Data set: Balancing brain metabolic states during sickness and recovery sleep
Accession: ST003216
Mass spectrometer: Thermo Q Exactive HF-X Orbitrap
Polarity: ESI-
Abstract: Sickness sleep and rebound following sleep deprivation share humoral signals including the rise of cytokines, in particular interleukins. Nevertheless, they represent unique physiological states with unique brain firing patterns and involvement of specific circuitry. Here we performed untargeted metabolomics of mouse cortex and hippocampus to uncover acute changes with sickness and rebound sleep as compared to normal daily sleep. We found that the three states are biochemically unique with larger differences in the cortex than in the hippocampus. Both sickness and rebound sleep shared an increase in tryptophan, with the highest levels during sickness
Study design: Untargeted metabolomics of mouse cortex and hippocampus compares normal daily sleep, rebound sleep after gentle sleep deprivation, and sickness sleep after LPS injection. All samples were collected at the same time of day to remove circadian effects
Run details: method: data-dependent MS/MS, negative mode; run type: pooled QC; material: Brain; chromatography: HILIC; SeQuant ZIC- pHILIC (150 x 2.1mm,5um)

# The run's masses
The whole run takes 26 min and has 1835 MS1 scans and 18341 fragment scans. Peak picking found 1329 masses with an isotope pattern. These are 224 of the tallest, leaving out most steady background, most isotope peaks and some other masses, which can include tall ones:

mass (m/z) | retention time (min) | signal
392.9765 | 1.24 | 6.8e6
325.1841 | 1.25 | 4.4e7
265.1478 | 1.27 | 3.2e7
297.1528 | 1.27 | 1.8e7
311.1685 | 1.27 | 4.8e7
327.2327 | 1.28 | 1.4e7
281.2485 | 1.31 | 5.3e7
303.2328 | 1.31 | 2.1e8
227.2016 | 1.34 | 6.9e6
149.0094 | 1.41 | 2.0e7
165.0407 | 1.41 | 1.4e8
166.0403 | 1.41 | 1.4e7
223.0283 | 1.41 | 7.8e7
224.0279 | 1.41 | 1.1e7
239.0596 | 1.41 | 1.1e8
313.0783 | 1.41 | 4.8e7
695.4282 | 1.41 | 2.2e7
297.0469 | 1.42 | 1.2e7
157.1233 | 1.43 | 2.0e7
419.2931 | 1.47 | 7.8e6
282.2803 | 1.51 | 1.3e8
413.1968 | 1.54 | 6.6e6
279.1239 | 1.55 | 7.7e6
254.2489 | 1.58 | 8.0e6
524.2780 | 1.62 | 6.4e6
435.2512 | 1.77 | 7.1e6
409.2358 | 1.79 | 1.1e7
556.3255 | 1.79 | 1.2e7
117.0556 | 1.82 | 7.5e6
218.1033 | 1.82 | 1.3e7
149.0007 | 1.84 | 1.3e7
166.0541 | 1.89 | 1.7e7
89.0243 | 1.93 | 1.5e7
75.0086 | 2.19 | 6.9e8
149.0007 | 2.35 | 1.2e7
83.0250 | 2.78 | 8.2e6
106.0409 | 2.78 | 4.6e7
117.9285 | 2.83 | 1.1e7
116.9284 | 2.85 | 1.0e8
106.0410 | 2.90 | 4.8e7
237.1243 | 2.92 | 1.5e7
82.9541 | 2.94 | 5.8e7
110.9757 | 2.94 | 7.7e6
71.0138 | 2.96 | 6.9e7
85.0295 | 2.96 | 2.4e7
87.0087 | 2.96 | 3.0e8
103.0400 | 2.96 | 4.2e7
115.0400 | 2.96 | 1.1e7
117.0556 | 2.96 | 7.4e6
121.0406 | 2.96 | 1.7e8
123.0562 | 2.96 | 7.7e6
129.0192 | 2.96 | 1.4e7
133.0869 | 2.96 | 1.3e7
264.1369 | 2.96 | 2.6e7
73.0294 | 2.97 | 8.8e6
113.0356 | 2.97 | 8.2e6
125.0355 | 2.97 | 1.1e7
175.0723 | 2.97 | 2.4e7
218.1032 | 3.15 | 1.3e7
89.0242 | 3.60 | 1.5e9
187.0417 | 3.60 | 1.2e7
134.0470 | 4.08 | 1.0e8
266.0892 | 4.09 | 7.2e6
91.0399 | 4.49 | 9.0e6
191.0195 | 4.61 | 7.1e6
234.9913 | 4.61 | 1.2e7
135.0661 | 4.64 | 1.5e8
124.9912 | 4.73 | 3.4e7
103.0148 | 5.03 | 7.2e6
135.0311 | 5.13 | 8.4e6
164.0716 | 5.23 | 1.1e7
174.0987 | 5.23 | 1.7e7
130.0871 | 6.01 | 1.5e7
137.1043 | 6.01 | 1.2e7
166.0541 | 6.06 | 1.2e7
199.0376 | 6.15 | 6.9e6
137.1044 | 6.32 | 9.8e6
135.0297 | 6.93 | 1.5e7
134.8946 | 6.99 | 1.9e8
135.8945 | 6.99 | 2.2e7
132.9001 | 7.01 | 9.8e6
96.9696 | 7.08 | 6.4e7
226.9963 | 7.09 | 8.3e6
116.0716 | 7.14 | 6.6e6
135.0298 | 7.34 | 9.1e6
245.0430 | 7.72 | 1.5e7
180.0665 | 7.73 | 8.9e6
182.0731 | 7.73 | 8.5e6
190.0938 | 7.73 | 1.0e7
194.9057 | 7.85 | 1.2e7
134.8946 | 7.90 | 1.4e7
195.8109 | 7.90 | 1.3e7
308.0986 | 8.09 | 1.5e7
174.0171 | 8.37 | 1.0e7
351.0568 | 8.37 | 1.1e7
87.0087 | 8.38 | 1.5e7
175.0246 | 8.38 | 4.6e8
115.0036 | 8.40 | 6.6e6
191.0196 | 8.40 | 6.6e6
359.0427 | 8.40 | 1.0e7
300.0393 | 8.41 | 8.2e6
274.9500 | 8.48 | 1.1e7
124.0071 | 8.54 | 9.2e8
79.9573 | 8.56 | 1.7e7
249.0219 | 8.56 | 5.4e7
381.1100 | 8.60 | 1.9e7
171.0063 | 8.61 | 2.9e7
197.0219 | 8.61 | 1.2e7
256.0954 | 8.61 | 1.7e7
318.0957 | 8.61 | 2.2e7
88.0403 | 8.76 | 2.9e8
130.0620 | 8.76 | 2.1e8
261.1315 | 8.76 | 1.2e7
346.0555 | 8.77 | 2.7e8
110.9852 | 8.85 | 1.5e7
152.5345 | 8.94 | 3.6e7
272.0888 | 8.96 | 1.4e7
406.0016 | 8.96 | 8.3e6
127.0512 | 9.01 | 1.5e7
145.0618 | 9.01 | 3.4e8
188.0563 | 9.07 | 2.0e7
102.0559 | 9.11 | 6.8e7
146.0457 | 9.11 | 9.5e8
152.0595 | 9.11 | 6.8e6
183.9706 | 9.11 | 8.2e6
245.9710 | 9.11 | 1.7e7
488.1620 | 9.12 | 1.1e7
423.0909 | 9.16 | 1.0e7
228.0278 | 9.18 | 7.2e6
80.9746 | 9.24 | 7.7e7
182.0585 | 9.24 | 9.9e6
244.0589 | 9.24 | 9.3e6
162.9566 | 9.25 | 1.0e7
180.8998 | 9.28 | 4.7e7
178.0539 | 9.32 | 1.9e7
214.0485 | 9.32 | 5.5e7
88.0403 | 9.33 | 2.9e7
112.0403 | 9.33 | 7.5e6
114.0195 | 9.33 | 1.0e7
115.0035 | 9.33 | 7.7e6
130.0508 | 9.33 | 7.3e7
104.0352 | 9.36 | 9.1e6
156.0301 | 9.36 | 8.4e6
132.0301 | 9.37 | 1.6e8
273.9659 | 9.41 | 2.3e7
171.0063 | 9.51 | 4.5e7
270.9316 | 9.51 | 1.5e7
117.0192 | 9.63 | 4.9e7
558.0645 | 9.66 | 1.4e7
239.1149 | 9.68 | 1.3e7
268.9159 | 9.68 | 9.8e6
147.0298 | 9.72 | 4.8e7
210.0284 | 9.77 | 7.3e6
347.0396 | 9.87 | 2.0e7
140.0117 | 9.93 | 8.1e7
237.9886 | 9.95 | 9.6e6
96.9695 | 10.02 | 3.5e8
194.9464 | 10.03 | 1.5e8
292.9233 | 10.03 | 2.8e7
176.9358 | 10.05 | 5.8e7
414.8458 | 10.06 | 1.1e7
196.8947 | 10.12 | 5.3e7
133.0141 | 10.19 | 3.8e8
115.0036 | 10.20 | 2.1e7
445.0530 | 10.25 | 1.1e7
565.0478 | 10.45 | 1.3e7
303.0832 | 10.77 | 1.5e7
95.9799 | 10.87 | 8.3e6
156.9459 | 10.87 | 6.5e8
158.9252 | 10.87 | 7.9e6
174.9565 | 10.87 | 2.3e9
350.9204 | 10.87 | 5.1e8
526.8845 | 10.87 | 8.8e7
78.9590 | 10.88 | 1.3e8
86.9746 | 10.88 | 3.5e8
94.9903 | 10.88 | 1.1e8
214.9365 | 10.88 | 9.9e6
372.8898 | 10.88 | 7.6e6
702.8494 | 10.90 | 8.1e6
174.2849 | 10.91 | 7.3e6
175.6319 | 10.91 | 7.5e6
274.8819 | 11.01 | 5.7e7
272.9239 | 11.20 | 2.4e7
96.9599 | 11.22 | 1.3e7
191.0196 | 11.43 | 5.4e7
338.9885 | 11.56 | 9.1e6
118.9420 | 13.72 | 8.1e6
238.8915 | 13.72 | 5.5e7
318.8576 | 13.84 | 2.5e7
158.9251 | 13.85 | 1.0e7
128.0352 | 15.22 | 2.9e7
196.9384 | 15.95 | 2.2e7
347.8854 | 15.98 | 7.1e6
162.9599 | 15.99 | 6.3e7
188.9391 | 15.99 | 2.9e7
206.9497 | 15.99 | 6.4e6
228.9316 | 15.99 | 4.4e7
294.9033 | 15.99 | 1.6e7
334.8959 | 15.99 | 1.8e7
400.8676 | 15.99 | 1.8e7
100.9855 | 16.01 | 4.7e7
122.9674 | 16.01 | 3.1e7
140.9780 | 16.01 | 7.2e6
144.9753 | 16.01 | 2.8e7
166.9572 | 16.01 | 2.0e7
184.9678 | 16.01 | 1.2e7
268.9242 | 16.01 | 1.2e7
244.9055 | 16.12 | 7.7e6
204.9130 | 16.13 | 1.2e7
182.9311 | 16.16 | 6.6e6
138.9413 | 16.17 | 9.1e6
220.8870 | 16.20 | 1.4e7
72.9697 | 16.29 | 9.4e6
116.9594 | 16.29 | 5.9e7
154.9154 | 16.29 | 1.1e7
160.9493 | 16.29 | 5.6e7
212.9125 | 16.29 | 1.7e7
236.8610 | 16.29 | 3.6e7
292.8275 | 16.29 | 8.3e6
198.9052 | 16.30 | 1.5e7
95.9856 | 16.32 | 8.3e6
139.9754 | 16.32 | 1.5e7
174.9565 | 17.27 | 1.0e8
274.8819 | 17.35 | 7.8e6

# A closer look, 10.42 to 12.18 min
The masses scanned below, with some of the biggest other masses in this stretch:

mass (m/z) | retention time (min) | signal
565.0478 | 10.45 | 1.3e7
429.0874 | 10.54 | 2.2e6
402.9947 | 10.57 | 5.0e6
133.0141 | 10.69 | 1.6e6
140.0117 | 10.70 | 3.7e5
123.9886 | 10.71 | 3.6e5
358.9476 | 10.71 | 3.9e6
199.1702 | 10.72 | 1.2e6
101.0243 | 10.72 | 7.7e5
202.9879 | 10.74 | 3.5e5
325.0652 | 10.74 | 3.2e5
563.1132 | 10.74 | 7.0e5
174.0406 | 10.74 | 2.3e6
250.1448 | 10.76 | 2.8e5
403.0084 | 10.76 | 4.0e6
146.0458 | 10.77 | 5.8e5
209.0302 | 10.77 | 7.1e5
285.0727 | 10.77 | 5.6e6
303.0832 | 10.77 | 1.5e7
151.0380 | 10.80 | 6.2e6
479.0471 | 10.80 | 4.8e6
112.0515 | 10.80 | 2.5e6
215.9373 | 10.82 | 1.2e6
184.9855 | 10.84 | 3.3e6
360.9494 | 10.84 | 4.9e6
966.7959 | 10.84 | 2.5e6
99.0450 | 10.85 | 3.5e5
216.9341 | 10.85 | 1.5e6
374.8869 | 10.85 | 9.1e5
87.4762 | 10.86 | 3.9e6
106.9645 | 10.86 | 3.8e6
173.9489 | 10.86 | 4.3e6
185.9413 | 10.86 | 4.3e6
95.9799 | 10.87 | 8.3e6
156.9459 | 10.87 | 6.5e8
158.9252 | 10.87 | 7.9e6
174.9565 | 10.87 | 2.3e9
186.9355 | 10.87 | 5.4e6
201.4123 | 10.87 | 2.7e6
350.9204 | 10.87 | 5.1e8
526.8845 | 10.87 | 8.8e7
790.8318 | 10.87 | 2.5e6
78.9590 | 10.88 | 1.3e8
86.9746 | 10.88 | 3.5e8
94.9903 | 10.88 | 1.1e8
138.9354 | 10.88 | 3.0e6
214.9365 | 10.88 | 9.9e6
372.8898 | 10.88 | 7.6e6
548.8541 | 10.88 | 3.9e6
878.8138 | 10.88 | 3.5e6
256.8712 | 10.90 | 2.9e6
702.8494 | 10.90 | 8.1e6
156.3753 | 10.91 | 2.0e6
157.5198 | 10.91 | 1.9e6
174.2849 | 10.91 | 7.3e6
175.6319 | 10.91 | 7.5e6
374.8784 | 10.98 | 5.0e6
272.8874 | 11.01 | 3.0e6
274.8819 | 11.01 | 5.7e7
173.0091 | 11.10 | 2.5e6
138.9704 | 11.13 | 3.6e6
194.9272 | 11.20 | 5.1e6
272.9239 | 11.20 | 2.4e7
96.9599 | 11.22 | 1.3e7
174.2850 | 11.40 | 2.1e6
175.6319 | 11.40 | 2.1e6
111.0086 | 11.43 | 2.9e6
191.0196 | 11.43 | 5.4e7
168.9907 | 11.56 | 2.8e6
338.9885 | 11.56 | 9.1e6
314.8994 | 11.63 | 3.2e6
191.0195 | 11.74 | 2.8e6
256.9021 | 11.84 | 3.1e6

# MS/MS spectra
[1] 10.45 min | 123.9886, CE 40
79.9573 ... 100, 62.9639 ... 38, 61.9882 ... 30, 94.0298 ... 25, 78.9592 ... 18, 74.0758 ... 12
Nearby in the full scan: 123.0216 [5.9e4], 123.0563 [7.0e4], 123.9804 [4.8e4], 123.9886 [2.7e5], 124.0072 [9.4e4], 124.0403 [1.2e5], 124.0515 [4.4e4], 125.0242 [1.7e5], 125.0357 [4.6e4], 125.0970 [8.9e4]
Reads as inorganic or metal-containing ion. The spectrum may be mixed.

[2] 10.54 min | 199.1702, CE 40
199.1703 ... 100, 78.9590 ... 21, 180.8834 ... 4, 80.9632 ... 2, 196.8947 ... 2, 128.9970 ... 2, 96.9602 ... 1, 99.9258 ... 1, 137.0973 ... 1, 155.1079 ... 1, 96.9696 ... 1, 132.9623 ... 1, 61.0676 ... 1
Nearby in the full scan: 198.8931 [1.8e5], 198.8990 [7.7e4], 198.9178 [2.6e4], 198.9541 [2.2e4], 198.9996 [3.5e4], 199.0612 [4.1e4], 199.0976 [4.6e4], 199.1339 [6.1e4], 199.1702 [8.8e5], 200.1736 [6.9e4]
Composition C12H23O2-; not identified further.

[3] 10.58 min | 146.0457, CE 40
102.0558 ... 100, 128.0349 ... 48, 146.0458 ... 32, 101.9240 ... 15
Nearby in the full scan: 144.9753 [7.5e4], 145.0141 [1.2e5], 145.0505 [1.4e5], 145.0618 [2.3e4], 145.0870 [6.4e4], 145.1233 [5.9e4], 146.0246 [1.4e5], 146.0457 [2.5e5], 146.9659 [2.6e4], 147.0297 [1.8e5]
Composition C5H8NO4-; not identified further. Likely class: Carboxylic acids and derivatives.
Peak formulas, by exact mass: m/z 146.0458 precursor; m/z 128.0349 C5H6NO3- (H2O lost); m/z 102.0558 C4H8NO2- (CO2 lost)

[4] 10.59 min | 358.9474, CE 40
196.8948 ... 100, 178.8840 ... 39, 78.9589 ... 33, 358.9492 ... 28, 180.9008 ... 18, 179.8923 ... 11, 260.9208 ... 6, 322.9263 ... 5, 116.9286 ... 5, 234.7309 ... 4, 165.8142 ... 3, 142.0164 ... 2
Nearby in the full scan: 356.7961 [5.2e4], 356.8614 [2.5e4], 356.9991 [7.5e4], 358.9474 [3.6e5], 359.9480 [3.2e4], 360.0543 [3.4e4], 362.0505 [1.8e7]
Reads as inorganic or metal-containing ion.

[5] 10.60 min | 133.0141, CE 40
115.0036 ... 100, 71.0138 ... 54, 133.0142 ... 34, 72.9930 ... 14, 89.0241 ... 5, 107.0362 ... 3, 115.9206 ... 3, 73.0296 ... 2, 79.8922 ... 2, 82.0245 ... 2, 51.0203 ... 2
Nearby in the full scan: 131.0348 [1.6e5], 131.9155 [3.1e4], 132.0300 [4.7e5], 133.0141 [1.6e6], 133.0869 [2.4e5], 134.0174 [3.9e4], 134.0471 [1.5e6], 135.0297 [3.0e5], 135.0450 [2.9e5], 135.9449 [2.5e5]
Composition C4H5O5-; not identified further. Likely class: Hydroxy acids and derivatives.
Peak formulas, by exact mass: m/z 133.0142 precursor; m/z 115.0036 C4H3O4- (H2O lost); m/z 89.0241 C3H5O3- (CO2 lost); m/z 72.9930 C2HO3- (C2H4O2 lost); m/z 71.0138 C3H3O2- (CH2O3 lost)

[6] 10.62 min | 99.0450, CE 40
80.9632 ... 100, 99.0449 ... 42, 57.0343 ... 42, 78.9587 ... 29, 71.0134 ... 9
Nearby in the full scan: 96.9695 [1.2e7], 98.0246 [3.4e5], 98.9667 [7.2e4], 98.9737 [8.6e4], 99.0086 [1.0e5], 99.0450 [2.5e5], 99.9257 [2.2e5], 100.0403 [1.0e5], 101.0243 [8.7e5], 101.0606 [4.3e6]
Ion C5H7O2-, likely [M-H]- of C5H8O2; structure open. The spectrum may be mixed.

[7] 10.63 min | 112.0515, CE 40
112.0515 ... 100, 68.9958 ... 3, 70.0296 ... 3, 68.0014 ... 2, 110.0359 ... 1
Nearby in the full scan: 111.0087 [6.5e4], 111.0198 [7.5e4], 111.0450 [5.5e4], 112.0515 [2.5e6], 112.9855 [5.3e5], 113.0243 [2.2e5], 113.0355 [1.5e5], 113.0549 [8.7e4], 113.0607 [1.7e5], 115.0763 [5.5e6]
Composition C4H6N3O-; not identified further.
Peak formulas, by exact mass: m/z 112.0515 precursor; m/z 70.0296 C3H4NO- (CH2N2 lost); m/z 68.0014 C2N2O-•

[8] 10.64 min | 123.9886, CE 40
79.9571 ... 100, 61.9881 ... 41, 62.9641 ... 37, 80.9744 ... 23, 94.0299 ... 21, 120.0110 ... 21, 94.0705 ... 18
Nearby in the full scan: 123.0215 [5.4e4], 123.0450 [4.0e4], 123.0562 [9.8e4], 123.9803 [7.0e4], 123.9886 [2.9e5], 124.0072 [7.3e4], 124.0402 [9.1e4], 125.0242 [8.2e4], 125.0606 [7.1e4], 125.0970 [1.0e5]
Reads as inorganic or metal-containing ion.

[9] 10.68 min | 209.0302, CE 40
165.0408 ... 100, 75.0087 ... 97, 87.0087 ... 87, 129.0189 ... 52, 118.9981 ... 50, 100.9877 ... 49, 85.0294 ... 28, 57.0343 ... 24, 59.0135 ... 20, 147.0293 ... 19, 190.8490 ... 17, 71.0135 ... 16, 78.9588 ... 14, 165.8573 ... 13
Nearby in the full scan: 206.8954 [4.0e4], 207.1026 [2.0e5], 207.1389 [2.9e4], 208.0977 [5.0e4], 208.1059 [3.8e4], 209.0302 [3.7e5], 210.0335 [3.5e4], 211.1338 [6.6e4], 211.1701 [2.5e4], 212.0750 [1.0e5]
Ion C6H9O8-, likely [M-H]- of C6H10O8; structure open.
Chance of each structure for C6H10O8 [M-H]-: 12% 2-hydroxy-2-(1,2,3-trihydroxypropyl)propanedioic acid, O=C(O)C(O)(C(=O)O)C(O)C(O)CO; 3% Mucic acid, O=C(O)C(O)C(O)C(O)C(O)C(=O)O; 85% other
Peak formulas, by exact mass: m/z 165.0408 C5H9O6- (CO2 lost); m/z 147.0293 C5H7O5- (CH2O3 lost); m/z 129.0189 C5H5O4- (CH4O4 lost); m/z 118.9981 C3H3O5- (C3H6O3 lost); m/z 100.9877 C3HO4- (C3H8O4 lost); m/z 87.0087 C3H3O3- (C3H6O5 lost); m/z 85.0294 C4H5O2- (C2H4O6 lost); m/z 75.0087 C2H3O3- (C4H6O5 lost); m/z 71.0135 C3H3O2- (C3H6O6 lost); m/z 59.0135 C2H3O2- (C4H6O6 lost); m/z 57.0343 C3H5O- (C3H4O7 lost)

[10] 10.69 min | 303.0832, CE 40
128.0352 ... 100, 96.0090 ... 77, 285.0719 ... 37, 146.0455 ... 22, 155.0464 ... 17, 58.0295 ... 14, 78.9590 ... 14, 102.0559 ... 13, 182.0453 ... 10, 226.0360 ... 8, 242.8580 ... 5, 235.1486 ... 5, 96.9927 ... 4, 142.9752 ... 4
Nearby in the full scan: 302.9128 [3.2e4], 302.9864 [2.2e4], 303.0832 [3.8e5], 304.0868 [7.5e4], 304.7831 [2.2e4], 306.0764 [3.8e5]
spaglumic acid, C11H16N2O8, [M-H]-, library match (level 2). SMILES O=C(O)C(CCC(=O)O)NC(=O)C(CC(=O)O)NC(C)=O.
Peak formulas, by exact mass: m/z 285.0719 C11H13N2O7- (H2O lost); m/z 226.0360 C9H8NO6- (C2H7NO2 lost); m/z 182.0453 C8H8NO4- (C3H7NO4 lost); m/z 155.0464 C6H7N2O3- (C5H8O5 lost); m/z 146.0455 C5H8NO4- (C6H7NO4 lost); m/z 128.0352 C5H6NO3- (C6H9NO5 lost); m/z 102.0559 C4H8NO2-; m/z 96.9927 C4HO3-; m/z 96.0090 C4H2NO2-; m/z 58.0295 C2H4NO-

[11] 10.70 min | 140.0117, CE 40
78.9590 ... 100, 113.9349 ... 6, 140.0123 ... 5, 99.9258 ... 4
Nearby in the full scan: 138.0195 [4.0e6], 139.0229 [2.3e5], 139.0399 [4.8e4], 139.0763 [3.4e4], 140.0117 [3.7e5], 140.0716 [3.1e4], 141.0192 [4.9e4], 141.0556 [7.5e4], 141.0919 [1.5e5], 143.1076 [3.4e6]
Ion C2H7NO4P-, likely [M-H]- of C2H8NO4P; structure open.
Chance of each structure for C2H8NO4P [M-H]-: 11% Ethanolamine phosphate, NCCOP(=O)(O)O; 89% other
Peak formulas, by exact mass: m/z 140.0123 precursor; m/z 78.9590 O3P- (C2H7NO lost)

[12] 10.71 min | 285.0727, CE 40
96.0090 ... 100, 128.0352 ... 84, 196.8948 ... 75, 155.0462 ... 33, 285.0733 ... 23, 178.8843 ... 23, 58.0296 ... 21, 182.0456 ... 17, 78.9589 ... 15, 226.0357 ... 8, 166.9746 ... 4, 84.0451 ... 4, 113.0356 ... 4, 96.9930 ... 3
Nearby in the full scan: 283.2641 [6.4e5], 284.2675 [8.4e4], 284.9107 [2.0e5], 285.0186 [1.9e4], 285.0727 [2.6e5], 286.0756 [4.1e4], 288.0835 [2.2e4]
Appears at about the same time as scan 10, and together they fit one molecule, C11H16N2O8, as [M-H]- there and [M-H-H2O]- here. The ion is then C11H13N2O7-.
Peak formulas, by exact mass: m/z 285.0733 precursor; m/z 226.0357 C9H8NO6- (C2H5NO lost); m/z 182.0456 C8H8NO4- (C3H5NO3 lost); m/z 155.0462 C6H7N2O3- (C5H6O4 lost); m/z 128.0352 C5H6NO3- (C6H7NO4 lost); m/z 96.0090 C4H2NO2- (C7H11NO5 lost); m/z 58.0296 C2H4NO-

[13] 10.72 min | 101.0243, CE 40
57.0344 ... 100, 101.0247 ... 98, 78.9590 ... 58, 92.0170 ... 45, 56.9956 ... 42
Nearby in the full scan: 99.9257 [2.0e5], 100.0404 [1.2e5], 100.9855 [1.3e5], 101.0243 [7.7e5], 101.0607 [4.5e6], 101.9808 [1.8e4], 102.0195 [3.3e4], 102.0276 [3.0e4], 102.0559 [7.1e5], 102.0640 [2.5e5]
Composition C4H5O3-; not identified further. The spectrum may be mixed.

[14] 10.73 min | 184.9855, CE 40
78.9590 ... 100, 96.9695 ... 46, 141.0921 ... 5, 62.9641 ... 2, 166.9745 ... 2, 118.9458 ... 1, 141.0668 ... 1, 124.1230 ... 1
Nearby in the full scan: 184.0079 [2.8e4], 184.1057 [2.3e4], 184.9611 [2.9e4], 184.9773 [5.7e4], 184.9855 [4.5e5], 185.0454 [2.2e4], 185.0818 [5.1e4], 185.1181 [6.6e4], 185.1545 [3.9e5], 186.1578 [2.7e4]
Ion C3H6O7P-, likely [M-H]- of C3H7O7P; structure open.
Peak formulas, by exact mass: m/z 96.9695 H2O4P- (C3H4O3 lost); m/z 78.9590 O3P- (C3H6O4 lost)

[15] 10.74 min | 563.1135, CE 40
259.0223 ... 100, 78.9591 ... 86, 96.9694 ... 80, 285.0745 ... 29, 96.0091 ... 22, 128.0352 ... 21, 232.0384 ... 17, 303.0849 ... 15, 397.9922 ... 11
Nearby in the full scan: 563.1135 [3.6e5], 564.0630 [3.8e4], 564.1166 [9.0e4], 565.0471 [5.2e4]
By mass alone: 128.0352 C5H6NO3-, 96.0091 C4H2NO2-.

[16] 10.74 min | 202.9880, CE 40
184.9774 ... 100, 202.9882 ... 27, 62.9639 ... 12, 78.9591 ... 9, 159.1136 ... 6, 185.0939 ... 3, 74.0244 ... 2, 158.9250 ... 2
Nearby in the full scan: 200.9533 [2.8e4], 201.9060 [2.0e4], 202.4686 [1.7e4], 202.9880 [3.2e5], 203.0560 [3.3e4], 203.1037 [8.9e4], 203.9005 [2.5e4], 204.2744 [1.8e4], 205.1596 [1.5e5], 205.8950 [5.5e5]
Ion C3H9O6P2-, likely [M-H]- of C3H10O6P2; structure open. Likely class: Organic phosphonic acids and derivatives.
Chance of each structure for C3H10O6P2 [M-H]-: 10% 3-phosphonopropylphosphonic acid, O=P(O)(O)CCCP(=O)(O)O; 5% 2-phosphonopropan-2-ylphosphonic acid, CC(C)(P(=O)(O)O)P(=O)(O)O; 85% other
Peak formulas, by exact mass: m/z 202.9882 precursor; m/z 184.9774 C3H7O5P2- (H2O lost); m/z 78.9591 O3P- (C3H9O3P lost)

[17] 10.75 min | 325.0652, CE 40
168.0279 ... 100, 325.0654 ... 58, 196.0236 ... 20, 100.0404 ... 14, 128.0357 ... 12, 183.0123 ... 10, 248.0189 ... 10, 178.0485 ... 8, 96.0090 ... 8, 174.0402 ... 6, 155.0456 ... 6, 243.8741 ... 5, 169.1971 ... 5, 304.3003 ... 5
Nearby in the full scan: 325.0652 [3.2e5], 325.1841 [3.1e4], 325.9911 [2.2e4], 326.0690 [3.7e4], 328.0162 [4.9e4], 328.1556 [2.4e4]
[M+Na-2H]- of C11H16N2O8; probably spaglumic acid, CC(=O)NC(CC(=O)O)C(=O)NC(CCC(=O)O)C(=O)O or a near isomer. This ion alone may not settle the call.
Peak formulas, by exact mass: m/z 325.0654 precursor; m/z 248.0189 C11H6NO6-; m/z 178.0485 C7H9NNaO3- (C4H5NO5 lost); m/z 174.0402 C6H8NO5- (C5H6NNaO3 lost); m/z 168.0279 C5H7NNaO4- (C6H7NO4 lost); m/z 155.0456 C6H7N2O3- (C5H7NaO5 lost); m/z 128.0357 C5H6NO3- (C6H8NNaO5 lost); m/z 100.0404 C4H6NO2-; m/z 96.0090 C4H2NO2-

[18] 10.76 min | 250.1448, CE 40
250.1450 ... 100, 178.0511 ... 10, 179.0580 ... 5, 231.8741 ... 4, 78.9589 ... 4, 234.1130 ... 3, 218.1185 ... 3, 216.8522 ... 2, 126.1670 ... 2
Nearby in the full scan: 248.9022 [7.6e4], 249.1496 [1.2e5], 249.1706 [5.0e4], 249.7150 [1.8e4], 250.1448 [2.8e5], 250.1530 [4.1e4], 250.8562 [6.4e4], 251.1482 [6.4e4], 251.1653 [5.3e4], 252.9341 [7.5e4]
Ion C14H20NO3-, likely [M-H]- of C14H21NO3; structure open. This scan alone may not settle the call.
Peak formulas, by exact mass: m/z 250.1450 precursor; m/z 234.1130 C13H16NO3- (CH4 lost); m/z 218.1185 C13H16NO2- (CH4O lost); m/z 179.0580 C9H9NO3-•; m/z 178.0511 C9H8NO3- (C5H12 lost)

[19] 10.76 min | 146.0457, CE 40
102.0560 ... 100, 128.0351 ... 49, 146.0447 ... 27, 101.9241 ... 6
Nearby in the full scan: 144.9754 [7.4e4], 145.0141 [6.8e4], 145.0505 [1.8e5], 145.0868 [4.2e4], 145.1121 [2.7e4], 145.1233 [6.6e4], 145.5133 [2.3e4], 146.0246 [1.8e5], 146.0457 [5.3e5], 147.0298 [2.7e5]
Composition C5H8NO4-; not identified further. Likely class: Carboxylic acids and derivatives.
Peak formulas, by exact mass: m/z 146.0447 precursor; m/z 128.0351 C5H6NO3- (H2O lost); m/z 102.0560 C4H8NO2- (CO2 lost)

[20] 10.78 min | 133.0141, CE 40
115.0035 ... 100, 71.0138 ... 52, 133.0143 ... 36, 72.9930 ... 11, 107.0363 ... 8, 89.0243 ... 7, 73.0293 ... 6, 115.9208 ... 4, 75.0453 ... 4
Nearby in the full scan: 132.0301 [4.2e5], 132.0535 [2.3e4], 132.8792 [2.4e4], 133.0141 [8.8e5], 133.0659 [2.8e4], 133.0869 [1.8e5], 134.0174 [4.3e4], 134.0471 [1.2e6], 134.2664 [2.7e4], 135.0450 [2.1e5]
Composition C4H5O5-; not identified further.
Peak formulas, by exact mass: m/z 133.0143 precursor; m/z 115.0035 C4H3O4- (H2O lost); m/z 89.0243 C3H5O3- (CO2 lost); m/z 72.9930 C2HO3- (C2H4O2 lost); m/z 71.0138 C3H3O2- (CH2O3 lost)

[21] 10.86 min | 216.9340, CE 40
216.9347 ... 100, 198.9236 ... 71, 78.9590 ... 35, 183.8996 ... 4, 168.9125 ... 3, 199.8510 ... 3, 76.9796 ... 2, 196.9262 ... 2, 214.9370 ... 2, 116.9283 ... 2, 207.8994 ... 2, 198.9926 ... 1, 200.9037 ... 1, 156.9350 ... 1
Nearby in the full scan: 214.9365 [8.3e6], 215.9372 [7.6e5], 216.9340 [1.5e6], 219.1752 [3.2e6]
Reads as inorganic or metal-containing ion.

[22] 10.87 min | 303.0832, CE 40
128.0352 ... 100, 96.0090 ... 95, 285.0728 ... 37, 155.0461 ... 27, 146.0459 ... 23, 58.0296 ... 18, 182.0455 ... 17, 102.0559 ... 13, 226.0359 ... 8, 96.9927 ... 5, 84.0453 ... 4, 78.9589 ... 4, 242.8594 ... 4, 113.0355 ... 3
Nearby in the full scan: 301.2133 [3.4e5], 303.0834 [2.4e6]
C11H16N2O8, seen as [M-H]-. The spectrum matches spaglumic acid, CC(=O)NC(CC(=O)O)C(=O)NC(CCC(=O)O)C(=O)O (MSI level 2).
Peak formulas, by exact mass: m/z 285.0728 C11H13N2O7- (H2O lost); m/z 226.0359 C9H8NO6- (C2H7NO2 lost); m/z 182.0455 C8H8NO4- (C3H7NO4 lost); m/z 155.0461 C6H7N2O3- (C5H8O5 lost); m/z 146.0459 C5H8NO4- (C6H7NO4 lost); m/z 128.0352 C5H6NO3- (C6H9NO5 lost); m/z 113.0355 C4H5N2O2- (C7H10O6 lost); m/z 102.0559 C4H8NO2-; m/z 96.9927 C4HO3-; m/z 96.0090 C4H2NO2-; m/z 84.0453 C4H6NO-; m/z 58.0296 C2H4NO-

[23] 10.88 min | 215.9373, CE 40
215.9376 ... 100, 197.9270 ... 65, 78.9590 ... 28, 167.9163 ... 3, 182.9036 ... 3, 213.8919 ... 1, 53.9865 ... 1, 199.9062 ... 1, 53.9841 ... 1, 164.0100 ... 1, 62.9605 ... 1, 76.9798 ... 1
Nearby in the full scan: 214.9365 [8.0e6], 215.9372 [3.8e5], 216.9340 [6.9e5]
Reads as inorganic or metal-containing ion.

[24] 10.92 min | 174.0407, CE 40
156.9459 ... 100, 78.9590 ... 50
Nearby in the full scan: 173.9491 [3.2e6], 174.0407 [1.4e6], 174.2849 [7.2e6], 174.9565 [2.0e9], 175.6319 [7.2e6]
Tentative composition C6H8NO5-. Some main peaks are unassigned, so the spectrum may be mixed. The spectrum may be mixed.

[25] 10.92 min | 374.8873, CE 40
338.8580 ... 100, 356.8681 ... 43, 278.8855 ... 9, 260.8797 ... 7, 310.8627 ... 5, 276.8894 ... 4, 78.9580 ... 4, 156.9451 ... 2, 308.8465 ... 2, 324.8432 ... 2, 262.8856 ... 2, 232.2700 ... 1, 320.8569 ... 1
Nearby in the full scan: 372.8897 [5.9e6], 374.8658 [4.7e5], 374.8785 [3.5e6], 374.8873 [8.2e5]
Reads as inorganic or metal-containing ion. The spectrum may be mixed.

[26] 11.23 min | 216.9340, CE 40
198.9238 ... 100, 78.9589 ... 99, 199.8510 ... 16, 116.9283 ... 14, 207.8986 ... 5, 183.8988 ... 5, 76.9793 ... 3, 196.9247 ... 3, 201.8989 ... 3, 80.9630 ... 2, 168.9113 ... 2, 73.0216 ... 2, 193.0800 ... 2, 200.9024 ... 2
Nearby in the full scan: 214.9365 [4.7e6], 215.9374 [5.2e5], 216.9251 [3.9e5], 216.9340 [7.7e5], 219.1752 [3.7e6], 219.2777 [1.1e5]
Reads as inorganic or metal-containing ion.

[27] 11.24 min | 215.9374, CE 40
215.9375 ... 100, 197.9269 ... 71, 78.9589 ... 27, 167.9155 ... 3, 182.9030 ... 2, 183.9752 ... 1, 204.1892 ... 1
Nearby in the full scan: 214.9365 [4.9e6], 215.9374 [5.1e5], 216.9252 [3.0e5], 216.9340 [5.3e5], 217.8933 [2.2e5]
Reads as inorganic or metal-containing ion.

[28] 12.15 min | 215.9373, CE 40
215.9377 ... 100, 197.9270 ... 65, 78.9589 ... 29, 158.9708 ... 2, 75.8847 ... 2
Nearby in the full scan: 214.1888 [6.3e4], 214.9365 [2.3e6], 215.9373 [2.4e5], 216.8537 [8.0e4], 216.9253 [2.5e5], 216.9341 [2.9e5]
Reads as inorganic or metal-containing ion.

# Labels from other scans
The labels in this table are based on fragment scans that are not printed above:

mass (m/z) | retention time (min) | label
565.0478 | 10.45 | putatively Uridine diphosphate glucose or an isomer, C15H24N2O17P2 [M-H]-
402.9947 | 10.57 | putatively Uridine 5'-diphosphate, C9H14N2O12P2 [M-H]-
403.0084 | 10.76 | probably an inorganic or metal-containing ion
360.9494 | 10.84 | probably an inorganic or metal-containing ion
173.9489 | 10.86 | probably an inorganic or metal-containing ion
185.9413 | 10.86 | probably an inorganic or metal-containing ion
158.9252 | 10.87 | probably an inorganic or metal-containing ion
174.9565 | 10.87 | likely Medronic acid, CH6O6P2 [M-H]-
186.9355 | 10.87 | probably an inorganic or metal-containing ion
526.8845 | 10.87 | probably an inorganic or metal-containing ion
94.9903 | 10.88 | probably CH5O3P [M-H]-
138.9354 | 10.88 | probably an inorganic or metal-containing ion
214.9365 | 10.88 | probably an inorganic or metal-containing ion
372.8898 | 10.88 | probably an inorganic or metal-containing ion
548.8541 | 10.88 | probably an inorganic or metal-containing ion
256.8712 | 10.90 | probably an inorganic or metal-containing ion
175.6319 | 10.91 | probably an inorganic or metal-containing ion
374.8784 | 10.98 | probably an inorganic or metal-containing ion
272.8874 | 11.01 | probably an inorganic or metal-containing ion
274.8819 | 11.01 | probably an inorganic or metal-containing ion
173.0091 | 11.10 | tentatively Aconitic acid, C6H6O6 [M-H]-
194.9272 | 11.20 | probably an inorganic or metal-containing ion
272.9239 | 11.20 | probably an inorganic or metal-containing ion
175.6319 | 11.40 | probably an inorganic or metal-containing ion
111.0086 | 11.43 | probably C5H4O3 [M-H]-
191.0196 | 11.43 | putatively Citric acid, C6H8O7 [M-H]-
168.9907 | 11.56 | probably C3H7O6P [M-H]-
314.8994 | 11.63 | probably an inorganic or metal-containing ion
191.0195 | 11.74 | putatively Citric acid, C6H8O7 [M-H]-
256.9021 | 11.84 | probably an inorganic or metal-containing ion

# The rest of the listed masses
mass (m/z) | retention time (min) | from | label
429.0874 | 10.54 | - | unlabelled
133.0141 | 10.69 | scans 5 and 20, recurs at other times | C4H5O5- (perhaps background, or a peak's tail)
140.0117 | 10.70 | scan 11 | probably C2H8NO4P [M-H]-
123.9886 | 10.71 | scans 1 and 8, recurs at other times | probably an inorganic or metal-containing ion (perhaps background, or a peak's tail)
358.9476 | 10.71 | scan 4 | probably an inorganic or metal-containing ion
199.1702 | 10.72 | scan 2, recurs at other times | probably C12H23O2- (perhaps background, or a peak's tail)
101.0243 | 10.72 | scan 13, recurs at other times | probably C4H5O3- (the spectrum may be mixed) (perhaps background, or a peak's tail)
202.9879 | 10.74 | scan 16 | probably C3H10O6P2 [M-H]-
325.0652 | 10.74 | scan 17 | likely spaglumic acid or an isomer, C11H16N2O8 [M+Na-2H]-
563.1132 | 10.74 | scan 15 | unlabelled
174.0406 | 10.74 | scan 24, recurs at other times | tentatively C6H8NO5- (the spectrum may be mixed) (perhaps background, or a peak's tail)
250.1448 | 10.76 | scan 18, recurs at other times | probably C14H21NO3 [M-H]- (perhaps background, or a peak's tail)
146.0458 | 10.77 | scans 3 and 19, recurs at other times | C5H8NO4- (perhaps background, or a peak's tail)
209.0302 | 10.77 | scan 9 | probably C6H10O8 [M-H]-
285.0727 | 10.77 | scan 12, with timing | probably [M-H-H2O]- of the molecule that gives 303.0832 (putatively spaglumic acid)
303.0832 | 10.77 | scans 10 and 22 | putatively spaglumic acid, C11H16N2O8 [M-H]-
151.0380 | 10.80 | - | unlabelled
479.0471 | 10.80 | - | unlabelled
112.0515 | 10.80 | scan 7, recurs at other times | C4H6N3O- (perhaps background, or a peak's tail)
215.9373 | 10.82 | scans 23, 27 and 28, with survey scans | probably an isotope peak of 214.9365
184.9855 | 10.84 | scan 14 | probably C3H7O7P [M-H]-
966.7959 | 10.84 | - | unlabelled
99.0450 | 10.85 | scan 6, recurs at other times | probably C5H8O2 [M-H]- (the spectrum may be mixed) (perhaps background, or a peak's tail)
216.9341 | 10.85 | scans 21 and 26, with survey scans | probably an isotope peak of 214.9365
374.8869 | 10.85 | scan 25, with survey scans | probably an isotope peak of 372.8898
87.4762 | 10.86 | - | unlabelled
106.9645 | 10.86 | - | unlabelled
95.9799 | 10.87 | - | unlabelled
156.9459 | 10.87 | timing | probably [M-H-H2O]- of the molecule that gives 174.9565 (likely Medronic acid)
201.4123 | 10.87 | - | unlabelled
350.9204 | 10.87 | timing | probably [2M-H]- of the molecule that gives 174.9565 (likely Medronic acid)
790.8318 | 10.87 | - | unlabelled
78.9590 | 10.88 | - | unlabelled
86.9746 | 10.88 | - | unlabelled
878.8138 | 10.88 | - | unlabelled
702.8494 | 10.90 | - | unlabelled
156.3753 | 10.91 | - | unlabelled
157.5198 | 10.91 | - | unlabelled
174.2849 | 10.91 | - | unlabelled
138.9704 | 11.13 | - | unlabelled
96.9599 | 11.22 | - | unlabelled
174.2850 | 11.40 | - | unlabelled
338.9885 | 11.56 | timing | probably [2M-H]- of the molecule that gives 168.9907 (C3H7O6P)

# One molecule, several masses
- At 10.77 min, 2 masses probably come from one molecule, putatively spaglumic acid (C11H16N2O8): 303.0832 [M-H]- and 285.0727 [M-H-H2O]-.
- At 10.87 min, 3 masses probably come from one molecule, likely Medronic acid (CH6O6P2): 174.9565 [M-H]-, 156.9459 [M-H-H2O]- and 350.9204 [2M-H]-.
- At 11.56 min, 2 masses probably come from one molecule, C3H7O6P: 168.9907 [M-H]- and 338.9885 [2M-H]-.